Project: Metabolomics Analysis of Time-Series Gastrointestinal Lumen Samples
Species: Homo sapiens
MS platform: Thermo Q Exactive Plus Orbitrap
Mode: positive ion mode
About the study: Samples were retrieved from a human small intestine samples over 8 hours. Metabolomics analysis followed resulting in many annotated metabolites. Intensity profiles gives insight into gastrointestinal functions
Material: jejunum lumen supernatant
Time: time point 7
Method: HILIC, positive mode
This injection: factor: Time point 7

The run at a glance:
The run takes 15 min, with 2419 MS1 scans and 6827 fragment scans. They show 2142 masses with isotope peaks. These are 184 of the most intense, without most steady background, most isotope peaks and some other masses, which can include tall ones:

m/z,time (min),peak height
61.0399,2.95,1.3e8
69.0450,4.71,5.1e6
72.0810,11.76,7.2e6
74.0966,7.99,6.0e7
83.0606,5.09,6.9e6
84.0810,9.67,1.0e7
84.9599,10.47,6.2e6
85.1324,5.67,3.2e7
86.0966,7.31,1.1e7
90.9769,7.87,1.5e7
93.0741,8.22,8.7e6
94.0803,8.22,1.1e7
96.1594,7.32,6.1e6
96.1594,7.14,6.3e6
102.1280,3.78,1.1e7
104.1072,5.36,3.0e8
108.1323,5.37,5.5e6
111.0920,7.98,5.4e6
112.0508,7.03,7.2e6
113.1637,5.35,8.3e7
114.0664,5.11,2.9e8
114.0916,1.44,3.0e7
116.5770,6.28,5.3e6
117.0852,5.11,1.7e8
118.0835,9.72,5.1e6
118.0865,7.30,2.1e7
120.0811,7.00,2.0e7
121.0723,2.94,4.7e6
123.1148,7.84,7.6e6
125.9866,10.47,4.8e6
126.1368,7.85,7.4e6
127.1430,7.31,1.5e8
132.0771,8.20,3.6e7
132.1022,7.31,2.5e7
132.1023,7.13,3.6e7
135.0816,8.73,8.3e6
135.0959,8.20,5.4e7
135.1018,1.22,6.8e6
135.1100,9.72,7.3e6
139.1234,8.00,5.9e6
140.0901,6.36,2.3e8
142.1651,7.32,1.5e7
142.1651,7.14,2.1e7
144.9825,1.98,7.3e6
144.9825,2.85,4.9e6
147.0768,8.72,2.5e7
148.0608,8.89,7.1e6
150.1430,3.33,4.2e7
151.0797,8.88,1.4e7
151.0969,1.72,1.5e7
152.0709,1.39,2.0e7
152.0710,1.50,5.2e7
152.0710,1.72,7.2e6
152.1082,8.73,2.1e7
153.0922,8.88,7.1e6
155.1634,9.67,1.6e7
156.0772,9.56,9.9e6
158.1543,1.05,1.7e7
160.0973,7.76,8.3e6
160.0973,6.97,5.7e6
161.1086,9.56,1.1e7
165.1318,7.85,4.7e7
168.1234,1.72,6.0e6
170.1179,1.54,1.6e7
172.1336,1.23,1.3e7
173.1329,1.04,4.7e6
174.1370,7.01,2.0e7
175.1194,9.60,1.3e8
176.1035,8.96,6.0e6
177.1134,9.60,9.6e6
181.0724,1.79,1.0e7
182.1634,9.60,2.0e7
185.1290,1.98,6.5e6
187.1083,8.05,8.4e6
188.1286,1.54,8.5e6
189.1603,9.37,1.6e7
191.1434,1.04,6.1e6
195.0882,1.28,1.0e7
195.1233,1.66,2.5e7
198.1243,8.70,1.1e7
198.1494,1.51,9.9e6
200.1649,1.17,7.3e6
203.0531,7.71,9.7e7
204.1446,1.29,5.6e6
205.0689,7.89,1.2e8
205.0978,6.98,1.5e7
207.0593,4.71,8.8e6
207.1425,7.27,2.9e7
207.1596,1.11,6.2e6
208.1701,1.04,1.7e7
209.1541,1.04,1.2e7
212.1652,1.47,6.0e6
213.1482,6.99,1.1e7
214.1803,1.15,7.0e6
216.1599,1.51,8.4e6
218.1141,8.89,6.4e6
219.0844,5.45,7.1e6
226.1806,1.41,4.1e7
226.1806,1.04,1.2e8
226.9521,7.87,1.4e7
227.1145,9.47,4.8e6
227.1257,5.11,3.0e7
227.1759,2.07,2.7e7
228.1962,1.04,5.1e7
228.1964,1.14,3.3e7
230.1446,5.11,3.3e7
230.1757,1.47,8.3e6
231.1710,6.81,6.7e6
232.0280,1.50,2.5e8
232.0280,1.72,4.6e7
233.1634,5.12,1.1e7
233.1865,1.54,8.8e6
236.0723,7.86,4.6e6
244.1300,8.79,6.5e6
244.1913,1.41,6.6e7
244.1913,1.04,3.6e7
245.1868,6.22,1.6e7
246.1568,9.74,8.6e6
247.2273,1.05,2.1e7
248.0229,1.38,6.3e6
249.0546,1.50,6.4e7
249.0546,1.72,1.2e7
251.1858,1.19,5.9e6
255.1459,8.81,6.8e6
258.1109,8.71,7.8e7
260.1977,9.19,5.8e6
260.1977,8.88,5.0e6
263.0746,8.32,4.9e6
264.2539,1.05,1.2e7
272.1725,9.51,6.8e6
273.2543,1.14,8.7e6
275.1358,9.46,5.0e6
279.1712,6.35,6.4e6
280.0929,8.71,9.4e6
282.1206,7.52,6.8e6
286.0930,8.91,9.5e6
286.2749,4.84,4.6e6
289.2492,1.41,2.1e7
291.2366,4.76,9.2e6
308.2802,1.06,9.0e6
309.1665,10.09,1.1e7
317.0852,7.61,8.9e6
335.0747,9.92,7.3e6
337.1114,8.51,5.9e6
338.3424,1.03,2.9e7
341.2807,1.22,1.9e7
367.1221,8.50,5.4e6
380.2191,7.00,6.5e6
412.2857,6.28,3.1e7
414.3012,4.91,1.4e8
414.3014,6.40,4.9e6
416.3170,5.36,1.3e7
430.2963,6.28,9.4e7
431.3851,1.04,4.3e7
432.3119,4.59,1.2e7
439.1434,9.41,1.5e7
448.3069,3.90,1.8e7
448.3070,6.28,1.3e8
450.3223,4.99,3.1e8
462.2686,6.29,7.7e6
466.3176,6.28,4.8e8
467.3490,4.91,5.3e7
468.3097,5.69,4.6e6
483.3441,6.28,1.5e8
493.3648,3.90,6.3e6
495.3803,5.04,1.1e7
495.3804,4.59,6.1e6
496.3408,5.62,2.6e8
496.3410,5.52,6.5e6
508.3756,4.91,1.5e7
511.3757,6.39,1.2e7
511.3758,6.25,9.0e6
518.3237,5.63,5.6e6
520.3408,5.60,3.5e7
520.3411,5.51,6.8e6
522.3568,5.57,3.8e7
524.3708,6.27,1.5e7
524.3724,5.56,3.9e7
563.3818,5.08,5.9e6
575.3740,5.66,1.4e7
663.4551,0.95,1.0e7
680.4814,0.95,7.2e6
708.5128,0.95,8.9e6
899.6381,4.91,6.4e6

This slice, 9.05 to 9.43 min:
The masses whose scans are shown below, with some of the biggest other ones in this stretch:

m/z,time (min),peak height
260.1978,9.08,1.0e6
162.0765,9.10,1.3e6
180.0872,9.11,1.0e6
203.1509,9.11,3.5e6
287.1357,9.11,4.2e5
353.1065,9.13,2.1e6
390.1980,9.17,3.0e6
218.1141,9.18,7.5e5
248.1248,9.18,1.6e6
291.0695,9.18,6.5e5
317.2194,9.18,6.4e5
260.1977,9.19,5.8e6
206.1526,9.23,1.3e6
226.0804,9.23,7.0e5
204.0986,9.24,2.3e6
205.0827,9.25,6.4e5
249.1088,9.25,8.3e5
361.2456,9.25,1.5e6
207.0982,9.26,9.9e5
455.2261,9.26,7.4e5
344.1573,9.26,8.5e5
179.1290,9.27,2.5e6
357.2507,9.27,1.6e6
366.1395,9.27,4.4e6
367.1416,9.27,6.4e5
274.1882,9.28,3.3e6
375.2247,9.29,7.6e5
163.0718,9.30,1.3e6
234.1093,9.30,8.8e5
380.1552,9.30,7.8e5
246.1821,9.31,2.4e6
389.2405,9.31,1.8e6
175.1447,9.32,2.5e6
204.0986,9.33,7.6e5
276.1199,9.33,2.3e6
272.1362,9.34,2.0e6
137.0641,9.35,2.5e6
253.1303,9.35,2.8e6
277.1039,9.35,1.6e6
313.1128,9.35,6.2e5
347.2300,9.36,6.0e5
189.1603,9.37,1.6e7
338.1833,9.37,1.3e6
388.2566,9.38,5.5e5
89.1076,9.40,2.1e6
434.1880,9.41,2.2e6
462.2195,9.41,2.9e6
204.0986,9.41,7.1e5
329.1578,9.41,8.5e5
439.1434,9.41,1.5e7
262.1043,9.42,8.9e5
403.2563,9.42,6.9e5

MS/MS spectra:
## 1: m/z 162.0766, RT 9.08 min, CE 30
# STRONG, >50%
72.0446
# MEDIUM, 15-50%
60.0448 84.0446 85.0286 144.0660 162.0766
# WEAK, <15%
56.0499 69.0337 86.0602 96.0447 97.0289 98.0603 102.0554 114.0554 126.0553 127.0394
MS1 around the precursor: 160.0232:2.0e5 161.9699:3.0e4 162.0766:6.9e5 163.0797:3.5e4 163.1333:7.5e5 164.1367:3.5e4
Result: Tentatively 2-amino-3,4,5,6-tetrahydroxyhexanal, NC(C=O)C(O)C(O)C(O)CO or a related isomer (C6H13NO5, [M+H-H2O]+). Estimated probability 0.59. Class: Organooxygen compounds.
Peak assignments:
60.0448 C2H6NO+
72.0446 C3H6NO+ (loss of C3H6O3)
84.0446 C4H6NO+ (loss of C2H6O3)
85.0286 C4H5O2+ (loss of C2H7NO2)
96.0447 C5H6NO+
97.0289 C5H5O2+
98.0603 C5H8NO+ (loss of CH2O2 + H2O)
102.0554 C4H8NO2+ (loss of C2H4O2)
114.0554 C5H8NO2+ (loss of CH4O2)
126.0553 C6H8NO2+ (loss of 2 H2O)
127.0394 C6H7O3+ (loss of H2O + NH3)
144.0660 C6H10NO3+ (loss of H2O)
162.0766 precursor

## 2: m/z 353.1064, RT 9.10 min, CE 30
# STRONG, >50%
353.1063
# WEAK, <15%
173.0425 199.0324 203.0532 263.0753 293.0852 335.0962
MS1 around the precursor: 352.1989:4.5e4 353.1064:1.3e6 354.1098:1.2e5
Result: Likely formula C11H22O11 ([M+Na]+, ion C11H22NaO11+). Estimated probability 0.98.
Peak assignments:
173.0425 C5H10NaO5+
203.0532 C6H12NaO6+
263.0753 C8H16NaO8+ (loss of C3H6O3)
293.0852 C9H18NaO9+ (loss of C2H4O2)
335.0962 C11H20NaO10+ (loss of H2O)
353.1063 precursor

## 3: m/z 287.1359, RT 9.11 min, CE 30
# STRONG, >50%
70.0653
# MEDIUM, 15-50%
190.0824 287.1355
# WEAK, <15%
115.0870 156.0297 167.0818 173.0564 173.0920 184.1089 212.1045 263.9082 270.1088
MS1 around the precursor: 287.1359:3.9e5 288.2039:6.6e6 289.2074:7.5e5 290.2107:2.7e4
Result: Likely Pro-Asn-Gly, NC(=O)CC(NC(=O)C1CCCN1)C(=O)NCC(=O)O or a close isomer (C11H18N4O5, [M+H]+). Estimated probability 0.80. Class: Peptidomimetics.
Peak assignments:
70.0653 C4H8N+
173.0564 C6H9N2O4+
190.0824 C6H12N3O4+ (loss of C5H7NO)
270.1088 C11H16N3O5+ (loss of NH3)
287.1355 precursor

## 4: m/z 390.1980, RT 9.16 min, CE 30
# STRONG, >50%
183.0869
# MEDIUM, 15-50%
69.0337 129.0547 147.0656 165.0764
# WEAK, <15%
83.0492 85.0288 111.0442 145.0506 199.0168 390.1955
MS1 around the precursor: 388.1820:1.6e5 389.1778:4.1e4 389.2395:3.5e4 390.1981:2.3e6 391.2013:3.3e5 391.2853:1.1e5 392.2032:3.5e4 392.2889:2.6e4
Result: Likely formula C14H28O11 ([M+NH4]+, ion C14H32NO11+). Estimated probability 0.98.
Peak assignments:
69.0337 C4H5O+
83.0492 C5H7O+
85.0288 C4H5O2+
111.0442 C6H7O2+
129.0547 C6H9O3+
147.0656 C6H11O4+
165.0764 C6H13O5+
183.0869 C6H15O6+
390.1955 precursor

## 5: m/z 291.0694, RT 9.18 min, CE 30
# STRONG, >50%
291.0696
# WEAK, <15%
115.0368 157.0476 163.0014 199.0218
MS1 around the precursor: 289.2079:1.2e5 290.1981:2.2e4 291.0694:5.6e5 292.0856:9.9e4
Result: Likely formula C9H16O9 ([M+Na]+, ion C9H16NaO9+). Estimated probability 0.99.
Ranked candidates for C9H16O9 [M+Na]+:
O=C(O)C1OC(OCC(O)CO)C(O)C(O)C1O (in silico): 9%
O=C(O)C1OC(OC(CO)CO)C(O)C(O)C1O (in silico): 8%
none of these: 83%
Peak assignments:
115.0368 C3H8NaO3+
157.0476 C5H10NaO4+
199.0218 C6H8NaO6+ (loss of C3H8O3)
291.0696 precursor

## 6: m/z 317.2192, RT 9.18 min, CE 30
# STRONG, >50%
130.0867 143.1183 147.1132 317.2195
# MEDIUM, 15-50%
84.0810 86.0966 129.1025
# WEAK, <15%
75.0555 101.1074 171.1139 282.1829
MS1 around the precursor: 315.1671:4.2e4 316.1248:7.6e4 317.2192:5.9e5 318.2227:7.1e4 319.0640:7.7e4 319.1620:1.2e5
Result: Tentatively glycylisoleucyllysine, CCC(C)C(NC(=O)CN)C(=O)NC(CCCCN)C(=O)O or a related isomer (C14H28N4O4, [M+H]+). Estimated probability 0.51. Class: Polypeptides.
Ranked candidates for C14H28N4O4 [M+H]+:
glycylisoleucyllysine, CCC(C)C(NC(=O)CN)C(=O)NC(CCCCN)C(=O)O: 9%
glycylleucyllysine, CC(C)CC(NC(=O)CN)C(=O)NC(CCCCN)C(=O)O: 4%
none of these: 87%
Peak assignments:
75.0555 C2H7N2O+
84.0810 C5H10N+
86.0966 C5H12N+
129.1025 C6H13N2O+
130.0867 C6H12NO2+
143.1183 C7H15N2O+
147.1132 C6H15N2O2+
171.1139 C8H15N2O2+
317.2195 precursor

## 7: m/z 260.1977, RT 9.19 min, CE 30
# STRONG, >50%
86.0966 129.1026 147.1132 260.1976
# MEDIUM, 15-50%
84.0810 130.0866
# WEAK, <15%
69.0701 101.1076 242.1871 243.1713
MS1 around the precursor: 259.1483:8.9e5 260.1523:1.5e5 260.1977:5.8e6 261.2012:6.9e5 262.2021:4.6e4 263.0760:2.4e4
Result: Likely formula C12H25N3O3 ([M+H]+, ion C12H26N3O3+). Estimated probability 1.00. Class: Carboxylic acids and derivatives.
Ranked candidates for C12H25N3O3 [M+H]+:
isoleucyl-lysine, CCC(C)C(N)C(=O)NC(CCCCN)C(=O)O: 20%
leucyllysine, CC(C)CC(N)C(=O)NC(CCCCN)C(=O)O: 12%
none of these: 68%
Peak assignments:
84.0810 C5H10N+
86.0966 C5H12N+
129.1026 C6H13N2O+
130.0866 C6H12NO2+
147.1132 C6H15N2O2+
242.1871 C12H24N3O2+ (loss of H2O)
260.1976 precursor

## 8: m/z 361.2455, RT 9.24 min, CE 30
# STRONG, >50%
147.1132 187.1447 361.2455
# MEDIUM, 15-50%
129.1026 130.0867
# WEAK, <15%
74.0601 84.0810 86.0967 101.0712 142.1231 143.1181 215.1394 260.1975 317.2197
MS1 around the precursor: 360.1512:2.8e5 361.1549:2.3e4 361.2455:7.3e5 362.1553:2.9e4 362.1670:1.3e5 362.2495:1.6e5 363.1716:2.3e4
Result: Likely formula C16H32N4O5 ([M+H]+, ion C16H33N4O5+). Estimated probability 1.00. Class: Polypeptides.
Ranked candidates for C16H32N4O5 [M+H]+:
threonylisoleucyllysine, CCC(C)C(NC(=O)C(N)C(C)O)C(=O)NC(CCCCN)C(=O)O: 18%
threonylleucyllysine, CC(C)CC(NC(=O)C(N)C(C)O)C(=O)NC(CCCCN)C(=O)O: 5%
none of these: 77%
Peak assignments:
84.0810 C5H10N+
86.0967 C5H12N+
101.0712 C4H9N2O+
129.1026 C6H13N2O+
130.0867 C6H12NO2+
142.1231 C8H16NO+
143.1181 C7H15N2O+
147.1132 C6H15N2O2+
187.1447 C9H19N2O2+
215.1394 C10H19N2O3+
260.1975 C12H26N3O3+
361.2455 precursor

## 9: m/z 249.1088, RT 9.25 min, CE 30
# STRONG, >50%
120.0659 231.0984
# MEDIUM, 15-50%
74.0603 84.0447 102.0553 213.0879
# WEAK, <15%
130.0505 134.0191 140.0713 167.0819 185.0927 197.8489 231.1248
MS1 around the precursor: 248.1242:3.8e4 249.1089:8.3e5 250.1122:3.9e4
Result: Putatively Glu-Thr (C9H16N2O6, [M+H]+): CC(O)C(NC(=O)C(N)CCC(=O)O)C(=O)O. Class: Organic acids and derivatives / Carboxylic acids and derivatives.
Peak assignments:
74.0603 C3H8NO+
84.0447 C4H6NO+
102.0553 C4H8NO2+ (piece *C(N)CCC(=O)O)
120.0659 C4H10NO3+ (piece *NC(C(=O)O)C(C)O)
130.0505 C5H8NO3+ (piece *C(=O)C(N)CCC(=O)O)
140.0713 C7H10NO2+
167.0819 C8H11N2O2+
185.0927 C8H13N2O3+ (loss of CH2O2 + H2O)
213.0879 C9H13N2O4+ (loss of 2 H2O)
231.0984 C9H15N2O5+ (loss of H2O)

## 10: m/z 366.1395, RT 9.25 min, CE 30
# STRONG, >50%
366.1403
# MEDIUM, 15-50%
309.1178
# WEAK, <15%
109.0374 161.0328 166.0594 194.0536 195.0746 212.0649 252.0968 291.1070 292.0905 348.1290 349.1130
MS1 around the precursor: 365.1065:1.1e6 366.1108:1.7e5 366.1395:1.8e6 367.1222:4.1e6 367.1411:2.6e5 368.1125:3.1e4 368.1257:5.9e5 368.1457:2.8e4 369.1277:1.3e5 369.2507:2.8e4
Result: Likely formula C13H21N5O6 ([M+Na]+, ion C13H21N5NaO6+). Estimated probability 0.99. Class: Polypeptides.
Peak assignments:
109.0374 C3H6N2NaO+
194.0536 C6H9N3NaO3+
195.0746 C7H12N2NaO3+
212.0649 C6H11N3NaO4+
252.0968 C9H15N3NaO4+
291.1070 C11H16N4NaO4+ (loss of C2H5NO2)
292.0905 C11H15N3NaO5+ (loss of C2H6N2O)
309.1178 C11H18N4NaO5+ (loss of C2H3NO)
348.1290 C13H19N5NaO5+ (loss of H2O)
349.1130 C13H18N4NaO6+ (loss of NH3)
366.1403 precursor

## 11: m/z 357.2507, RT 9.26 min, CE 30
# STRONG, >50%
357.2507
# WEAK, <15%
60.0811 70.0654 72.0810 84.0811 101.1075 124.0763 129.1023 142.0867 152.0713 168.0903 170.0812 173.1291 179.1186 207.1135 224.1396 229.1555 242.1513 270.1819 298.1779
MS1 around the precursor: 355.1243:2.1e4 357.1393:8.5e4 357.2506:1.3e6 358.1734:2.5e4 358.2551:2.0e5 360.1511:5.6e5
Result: Likely formula C17H32N4O4 ([M+H]+, ion C17H33N4O4+). This spectrum alone may not be enough to confirm it. Estimated probability 0.70.
Peak assignments:
60.0811 C3H10N+
70.0654 C4H8N+
72.0810 C4H10N+
84.0811 C5H10N+
101.1075 C5H13N2+
124.0763 C7H10NO+
129.1023 C6H13N2O+
142.0867 C7H12NO2+
152.0713 C8H10NO2+
170.0812 C8H12NO3+
173.1291 C8H17N2O2+
179.1186 C10H15N2O+
224.1396 C11H18N3O2+
229.1555 C11H21N2O3+
242.1513 C11H20N3O3+
270.1819 C13H24N3O3+ (loss of C4H9NO)
357.2507 precursor

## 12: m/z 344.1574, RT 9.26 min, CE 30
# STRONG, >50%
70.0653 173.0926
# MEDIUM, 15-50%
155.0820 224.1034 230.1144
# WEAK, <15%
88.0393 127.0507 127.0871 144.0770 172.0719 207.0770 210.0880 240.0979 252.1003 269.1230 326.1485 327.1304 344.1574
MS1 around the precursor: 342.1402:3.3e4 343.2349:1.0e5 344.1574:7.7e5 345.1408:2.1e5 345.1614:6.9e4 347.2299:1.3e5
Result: Appears at about the same time as scan 10, and together they fit one molecule, C13H21N5O6, as [M+Na]+ there and [M+H]+ here. Tentatively NCC(=O)NCC(=O)NCC(=O)N1CCCC1C(=O)NCC(=O)O or a related isomer (C13H21N5O6, [M+H]+). Estimated probability 0.50. Class: Polypeptides.
Peak assignments:
70.0653 C4H8N+
88.0393 C3H6NO2+
127.0507 C5H7N2O2+
127.0871 C6H11N2O+
144.0770 C5H10N3O2+
155.0820 C7H11N2O2+
172.0719 C6H10N3O3+
173.0926 C7H13N2O3+
207.0770 C10H11N2O3+
210.0880 C9H12N3O3+
224.1034 C10H14N3O3+
230.1144 C9H16N3O4+
240.0979 C10H14N3O4+
327.1304 C13H19N4O6+ (loss of NH3)
344.1574 precursor

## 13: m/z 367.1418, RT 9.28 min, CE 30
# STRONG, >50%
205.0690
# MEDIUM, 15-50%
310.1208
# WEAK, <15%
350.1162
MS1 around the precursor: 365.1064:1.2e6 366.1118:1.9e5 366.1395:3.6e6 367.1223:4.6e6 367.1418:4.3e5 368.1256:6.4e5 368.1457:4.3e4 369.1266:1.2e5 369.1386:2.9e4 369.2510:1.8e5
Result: Likely formula C13H21N5O6 ([M+Na]+, ion C13H21N5NaO6+). The selected precursor is its M+1 isotope peak. Estimated probability 0.86. The spectrum may be mixed.

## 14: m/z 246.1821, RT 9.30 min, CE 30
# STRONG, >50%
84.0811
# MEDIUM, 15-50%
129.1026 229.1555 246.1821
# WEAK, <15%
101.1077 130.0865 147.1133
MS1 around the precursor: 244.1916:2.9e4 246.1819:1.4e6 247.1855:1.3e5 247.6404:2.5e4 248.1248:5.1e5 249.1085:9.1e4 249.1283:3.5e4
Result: Likely formula C11H23N3O3 ([M+H]+, ion C11H24N3O3+). Estimated probability 0.99. Class: Carboxylic acids and derivatives.
Peak assignments:
84.0811 C5H10N+
101.1077 C5H13N2+
129.1026 C6H13N2O+
147.1133 C6H15N2O2+ (loss of C5H9NO)
229.1555 C11H21N2O3+ (loss of NH3)
246.1821 precursor

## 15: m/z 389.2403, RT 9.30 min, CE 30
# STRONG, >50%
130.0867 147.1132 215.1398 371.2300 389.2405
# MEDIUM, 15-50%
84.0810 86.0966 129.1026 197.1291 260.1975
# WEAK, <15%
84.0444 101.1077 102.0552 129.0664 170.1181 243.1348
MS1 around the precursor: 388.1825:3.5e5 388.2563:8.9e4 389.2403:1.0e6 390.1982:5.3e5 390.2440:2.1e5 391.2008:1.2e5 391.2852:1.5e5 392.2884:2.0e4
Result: Likely formula C17H32N4O6 ([M+H]+, ion C17H33N4O6+). Estimated probability 1.00. Class: Polypeptides.
Ranked candidates for C17H32N4O6 [M+H]+:
glutamylleucyllysine, CC(C)CC(NC(=O)C(N)CCC(=O)O)C(=O)NC(CCCCN)C(=O)O: 8%
glutamylisoleucyllysine, CCC(C)C(NC(=O)C(N)CCC(=O)O)C(=O)NC(CCCCN)C(=O)O: 3%
none of these: 89%
Peak assignments:
84.0444 C4H6NO+
84.0810 C5H10N+
86.0966 C5H12N+
102.0552 C4H8NO2+
129.0664 C5H9N2O2+
129.1026 C6H13N2O+
130.0867 C6H12NO2+
147.1132 C6H15N2O2+
170.1181 C9H16NO2+
197.1291 C10H17N2O2+
215.1398 C10H19N2O3+
260.1975 C12H26N3O3+
371.2300 C17H31N4O5+ (loss of H2O)
389.2405 precursor

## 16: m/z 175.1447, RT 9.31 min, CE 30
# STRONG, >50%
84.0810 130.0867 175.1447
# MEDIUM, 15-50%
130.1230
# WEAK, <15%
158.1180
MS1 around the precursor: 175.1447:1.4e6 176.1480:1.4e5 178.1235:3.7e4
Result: Likely formula C8H18N2O2 ([M+H]+, ion C8H19N2O2+). Estimated probability 0.81. Class: Carboxylic acids and derivatives.
Ranked candidates for C8H18N2O2 [M+H]+:
N6,N6-Dimethyllysine, CN(C)CCCCC(N)C(=O)O: 38%
2-amino-6-(ethylamino)hexanoic acid, CCNCCCCC(N)C(=O)O: 5%
none of these: 57%
Peak assignments:
84.0810 C5H10N+ (loss of C3H9NO2)
130.0867 C6H12NO2+ (loss of C2H7N)
130.1230 C7H16NO+ (loss of CH3NO)
158.1180 C8H16NO2+ (loss of NH3)
175.1447 precursor

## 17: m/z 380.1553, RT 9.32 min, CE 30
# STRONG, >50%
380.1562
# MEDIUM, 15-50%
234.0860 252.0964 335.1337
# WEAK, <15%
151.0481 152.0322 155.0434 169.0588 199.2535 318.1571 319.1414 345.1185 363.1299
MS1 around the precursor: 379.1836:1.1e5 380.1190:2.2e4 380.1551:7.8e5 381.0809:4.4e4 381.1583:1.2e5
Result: Best ion formula, uncertain: C14H23N5NaO6+. Estimated probability 0.75.
Peak assignments:
151.0481 C5H8N2NaO2+
152.0322 C5H7NNaO3+
155.0434 C4H8N2NaO3+
169.0588 C5H10N2NaO3+
234.0860 C9H13N3NaO3+
252.0964 C9H15N3NaO4+
335.1337 C13H20N4NaO5+ (loss of CH3NO)
380.1562 precursor

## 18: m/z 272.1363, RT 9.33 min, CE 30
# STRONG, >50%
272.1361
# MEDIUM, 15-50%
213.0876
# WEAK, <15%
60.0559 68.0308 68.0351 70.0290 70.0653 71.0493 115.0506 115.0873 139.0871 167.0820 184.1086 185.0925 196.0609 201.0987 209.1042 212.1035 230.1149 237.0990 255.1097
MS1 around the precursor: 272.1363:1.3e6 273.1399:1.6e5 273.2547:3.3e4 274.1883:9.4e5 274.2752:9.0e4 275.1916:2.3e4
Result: Likely formula C10H17N5O4 ([M+H]+, ion C10H18N5O4+). Estimated probability 0.97. Class: Carboxylic acids and derivatives.
Peak assignments:
70.0290 C3H4NO+
71.0493 C4H7O+
115.0506 C4H7N2O2+
115.0873 C5H11N2O+
167.0820 C8H11N2O2+
185.0925 C8H13N2O3+ (loss of C2H5N3O)
212.1035 C9H14N3O3+ (loss of CH4N2O)
213.0876 C9H13N2O4+ (loss of CH5N3)
230.1149 C9H16N3O4+ (loss of CH2N2)
255.1097 C10H15N4O4+ (loss of NH3)
272.1361 precursor

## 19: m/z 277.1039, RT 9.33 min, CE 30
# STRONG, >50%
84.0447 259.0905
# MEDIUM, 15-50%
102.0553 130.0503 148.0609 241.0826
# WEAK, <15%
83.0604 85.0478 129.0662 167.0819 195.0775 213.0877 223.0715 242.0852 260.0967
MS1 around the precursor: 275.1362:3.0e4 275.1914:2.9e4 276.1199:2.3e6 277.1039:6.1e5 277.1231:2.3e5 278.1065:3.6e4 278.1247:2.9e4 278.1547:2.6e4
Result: Likely formula C10H16N2O7 ([M+H]+, ion C10H17N2O7+). Estimated probability 0.93. Class: Carboxylic acids and derivatives.
Ranked candidates for C10H16N2O7 [M+H]+:
Glu-glu, NC(CCC(=O)O)C(=O)NC(CCC(=O)O)C(=O)O: 19%
.gamma.-Glutamyl-L-glutamic Acid, NC(CCC(=O)NC(CCC(=O)O)C(=O)O)C(=O)O: 4%
none of these: 77%
Peak assignments:
84.0447 C4H6NO+
102.0553 C4H8NO2+
130.0503 C5H8NO3+
148.0609 C5H10NO4+
195.0775 C9H11N2O3+
213.0877 C9H13N2O4+ (loss of CH2O2 + H2O)
241.0826 C10H13N2O5+ (loss of 2 H2O)

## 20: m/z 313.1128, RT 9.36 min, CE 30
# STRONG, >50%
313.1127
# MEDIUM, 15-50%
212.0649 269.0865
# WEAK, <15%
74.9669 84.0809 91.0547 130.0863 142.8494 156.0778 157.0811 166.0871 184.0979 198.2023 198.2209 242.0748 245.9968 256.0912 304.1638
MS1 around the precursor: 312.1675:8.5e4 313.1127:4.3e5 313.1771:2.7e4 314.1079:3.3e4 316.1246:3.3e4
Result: Likely formula C10H18N4O6 ([M+Na]+, ion C10H18N4NaO6+). Estimated probability 0.87. Class: Carboxylic acids and derivatives. Another ion of the same compound would help confirm this.
Peak assignments:
84.0809 C5H10N+
91.0547 C7H7+
130.0863 C6H12NO2+
166.0871 C9H12NO2+
184.0979 C9H14NO3+
212.0649 C6H11N3NaO4+
242.0748 C7H13N3NaO5+ (loss of C3H5NO)
256.0912 C8H15N3NaO5+ (loss of C2H3NO)
269.0865 C8H14N4NaO5+ (loss of C2H4O)
313.1127 precursor

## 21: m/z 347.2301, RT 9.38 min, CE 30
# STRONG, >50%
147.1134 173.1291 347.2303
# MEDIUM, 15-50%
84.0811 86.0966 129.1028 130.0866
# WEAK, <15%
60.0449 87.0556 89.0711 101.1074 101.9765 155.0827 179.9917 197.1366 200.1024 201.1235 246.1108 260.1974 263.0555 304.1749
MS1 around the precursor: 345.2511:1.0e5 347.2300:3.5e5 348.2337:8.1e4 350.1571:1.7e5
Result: Tentatively isoleucylseryllysine, CCC(C)C(N)C(=O)NC(CO)C(=O)NC(CCCCN)C(=O)O or a related isomer (C15H30N4O5, [M+H]+). Estimated probability 0.52. Class: Polypeptides.
Peak assignments:
84.0811 C5H10N+
86.0966 C5H12N+
129.1028 C6H13N2O+
130.0866 C6H12NO2+
147.1134 C6H15N2O2+
173.1291 C8H17N2O2+
201.1235 C9H17N2O3+
347.2303 precursor

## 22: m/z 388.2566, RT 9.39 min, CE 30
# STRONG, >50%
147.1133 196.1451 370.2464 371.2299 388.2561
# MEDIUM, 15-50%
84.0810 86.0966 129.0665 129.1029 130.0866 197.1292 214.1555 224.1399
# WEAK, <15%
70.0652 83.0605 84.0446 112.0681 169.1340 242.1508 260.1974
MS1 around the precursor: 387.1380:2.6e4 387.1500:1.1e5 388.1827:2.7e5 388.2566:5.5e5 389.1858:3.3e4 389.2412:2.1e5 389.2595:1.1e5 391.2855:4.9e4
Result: Likely formula C17H33N5O5 ([M+H]+, ion C17H34N5O5+). Estimated probability 1.00. Class: Polypeptides.
Ranked candidates for C17H33N5O5 [M+H]+:
glutaminylleucyllysine, CC(C)CC(NC(=O)C(N)CCC(N)=O)C(=O)NC(CCCCN)C(=O)O: 21%
glutaminylisoleucyllysine, CCC(C)C(NC(=O)C(N)CCC(N)=O)C(=O)NC(CCCCN)C(=O)O: 16%
none of these: 63%
Peak assignments:
70.0652 C4H8N+
83.0605 C4H7N2+
84.0446 C4H6NO+
84.0810 C5H10N+
86.0966 C5H12N+
129.0665 C5H9N2O2+
129.1029 C6H13N2O+
130.0866 C6H12NO2+
147.1133 C6H15N2O2+
169.1340 C9H17N2O+
196.1451 C10H18N3O+
197.1292 C10H17N2O2+
214.1555 C10H20N3O2+
224.1399 C11H18N3O2+
242.1508 C11H20N3O3+
260.1974 C12H26N3O3+
370.2464 C17H32N5O4+ (loss of H2O)
371.2299 C17H31N4O5+ (loss of NH3)
388.2561 precursor

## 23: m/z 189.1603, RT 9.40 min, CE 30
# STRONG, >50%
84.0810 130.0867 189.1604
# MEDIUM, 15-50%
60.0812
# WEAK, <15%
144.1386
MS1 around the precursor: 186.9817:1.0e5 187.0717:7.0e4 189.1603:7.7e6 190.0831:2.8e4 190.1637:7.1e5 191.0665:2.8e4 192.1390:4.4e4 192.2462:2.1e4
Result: Composition C9H21N2O2+; not identified further. Estimated probability 1.00. Class: Carboxylic acids and derivatives.
Peak assignments:
60.0812 C3H10N+
84.0810 C5H10N+
130.0867 C6H12NO2+ (loss of C3H9N)
189.1604 precursor

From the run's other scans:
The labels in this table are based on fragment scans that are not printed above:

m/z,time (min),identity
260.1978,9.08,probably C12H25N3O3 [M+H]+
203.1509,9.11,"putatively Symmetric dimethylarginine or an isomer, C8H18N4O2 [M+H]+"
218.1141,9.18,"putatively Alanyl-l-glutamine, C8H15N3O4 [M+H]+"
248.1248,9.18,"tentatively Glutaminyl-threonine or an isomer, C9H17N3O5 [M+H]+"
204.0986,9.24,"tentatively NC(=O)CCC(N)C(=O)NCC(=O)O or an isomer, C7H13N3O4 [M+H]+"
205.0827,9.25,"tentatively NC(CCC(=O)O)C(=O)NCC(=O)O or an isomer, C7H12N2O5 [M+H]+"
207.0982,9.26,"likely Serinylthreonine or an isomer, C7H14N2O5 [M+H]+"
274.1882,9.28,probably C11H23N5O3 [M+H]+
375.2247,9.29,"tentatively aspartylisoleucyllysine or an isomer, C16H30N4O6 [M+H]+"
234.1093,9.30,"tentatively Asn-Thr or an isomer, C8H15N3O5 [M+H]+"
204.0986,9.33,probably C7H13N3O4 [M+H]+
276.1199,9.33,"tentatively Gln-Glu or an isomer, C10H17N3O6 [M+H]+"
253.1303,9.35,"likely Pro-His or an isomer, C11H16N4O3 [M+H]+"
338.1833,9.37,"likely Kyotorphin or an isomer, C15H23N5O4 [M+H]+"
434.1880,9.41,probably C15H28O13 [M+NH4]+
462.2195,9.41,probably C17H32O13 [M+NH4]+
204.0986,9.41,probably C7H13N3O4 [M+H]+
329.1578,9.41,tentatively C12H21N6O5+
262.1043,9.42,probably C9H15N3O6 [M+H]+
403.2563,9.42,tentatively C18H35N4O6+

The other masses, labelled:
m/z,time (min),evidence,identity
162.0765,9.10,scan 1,"tentatively 2-amino-3,4,5,6-tetrahydroxyhexanal or an isomer, C6H13NO5 [M+H-H2O]+"
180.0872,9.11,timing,"probably [M+H]+ of the molecule that gives 162.0765 (tentatively 2-amino-3,4,5,6-tetrahydroxyhexanal or an isomer)"
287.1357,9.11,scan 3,"likely Pro-Asn-Gly or an isomer, C11H18N4O5 [M+H]+"
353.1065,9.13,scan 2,probably C11H22O11 [M+Na]+
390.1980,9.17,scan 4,probably C14H28O11 [M+NH4]+
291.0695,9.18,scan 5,probably C9H16O9 [M+Na]+
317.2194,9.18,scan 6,"tentatively glycylisoleucyllysine or an isomer, C14H28N4O4 [M+H]+"
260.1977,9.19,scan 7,probably C12H25N3O3 [M+H]+
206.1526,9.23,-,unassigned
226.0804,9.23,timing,probably [M+Na]+ of the molecule that gives 204.0986 (tentatively NC(=O)CCC(N)C(=O)NCC(=O)O or an isomer)
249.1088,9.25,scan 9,"putatively Glu-Thr, C9H16N2O6 [M+H]+"
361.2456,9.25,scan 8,probably C16H32N4O5 [M+H]+
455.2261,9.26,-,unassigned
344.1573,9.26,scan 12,"tentatively NCC(=O)NCC(=O)NCC(=O)N1CCCC1C(=O)NCC(=O)O or an isomer, C13H21N5O6 [M+H]+"
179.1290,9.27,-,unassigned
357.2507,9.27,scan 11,probably C17H32N4O4 [M+H]+
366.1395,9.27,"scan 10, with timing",probably [M+Na]+ of the molecule that gives 344.1573 (tentatively NCC(=O)NCC(=O)NCC(=O)N1CCCC1C(=O)NCC(=O)O or an isomer)
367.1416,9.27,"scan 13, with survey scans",probably an isotope peak of 366.1395
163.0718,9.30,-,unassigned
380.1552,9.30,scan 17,tentatively C14H23N5NaO6+
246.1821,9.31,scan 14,probably C11H23N3O3 [M+H]+
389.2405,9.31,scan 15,probably C17H32N4O6 [M+H]+
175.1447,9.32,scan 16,probably C8H18N2O2 [M+H]+
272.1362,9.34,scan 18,probably C10H17N5O4 [M+H]+
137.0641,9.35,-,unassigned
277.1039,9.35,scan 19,probably C10H16N2O7 [M+H]+
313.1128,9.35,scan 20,probably C10H18N4O6 [M+Na]+
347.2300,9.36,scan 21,"tentatively isoleucylseryllysine or an isomer, C15H30N4O5 [M+H]+"
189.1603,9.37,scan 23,C9H21N2O2+
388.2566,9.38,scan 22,probably C17H33N5O5 [M+H]+
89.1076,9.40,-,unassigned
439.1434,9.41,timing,probably [M+Na]+ of the molecule that gives 434.1880 (C15H28O13)

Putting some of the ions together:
- At 9.10 min, 2 masses probably come from one molecule, tentatively 2-amino-3,4,5,6-tetrahydroxyhexanal or an isomer (C6H13NO5): 162.0765 [M+H-H2O]+ and 180.0872 [M+H]+.
- At 9.24 min, 2 masses probably come from one molecule, tentatively NC(=O)CCC(N)C(=O)NCC(=O)O or an isomer (C7H13N3O4): 204.0986 [M+H]+ and 226.0804 [M+Na]+.
- At 9.26 min, 2 masses probably come from one molecule, tentatively NCC(=O)NCC(=O)NCC(=O)N1CCCC1C(=O)NCC(=O)O or an isomer (C13H21N5O6): 344.1573 [M+H]+ and 366.1395 [M+Na]+.
- At 9.41 min, 2 masses probably come from one molecule, C15H28O13: 434.1880 [M+NH4]+ and 439.1434 [M+Na]+.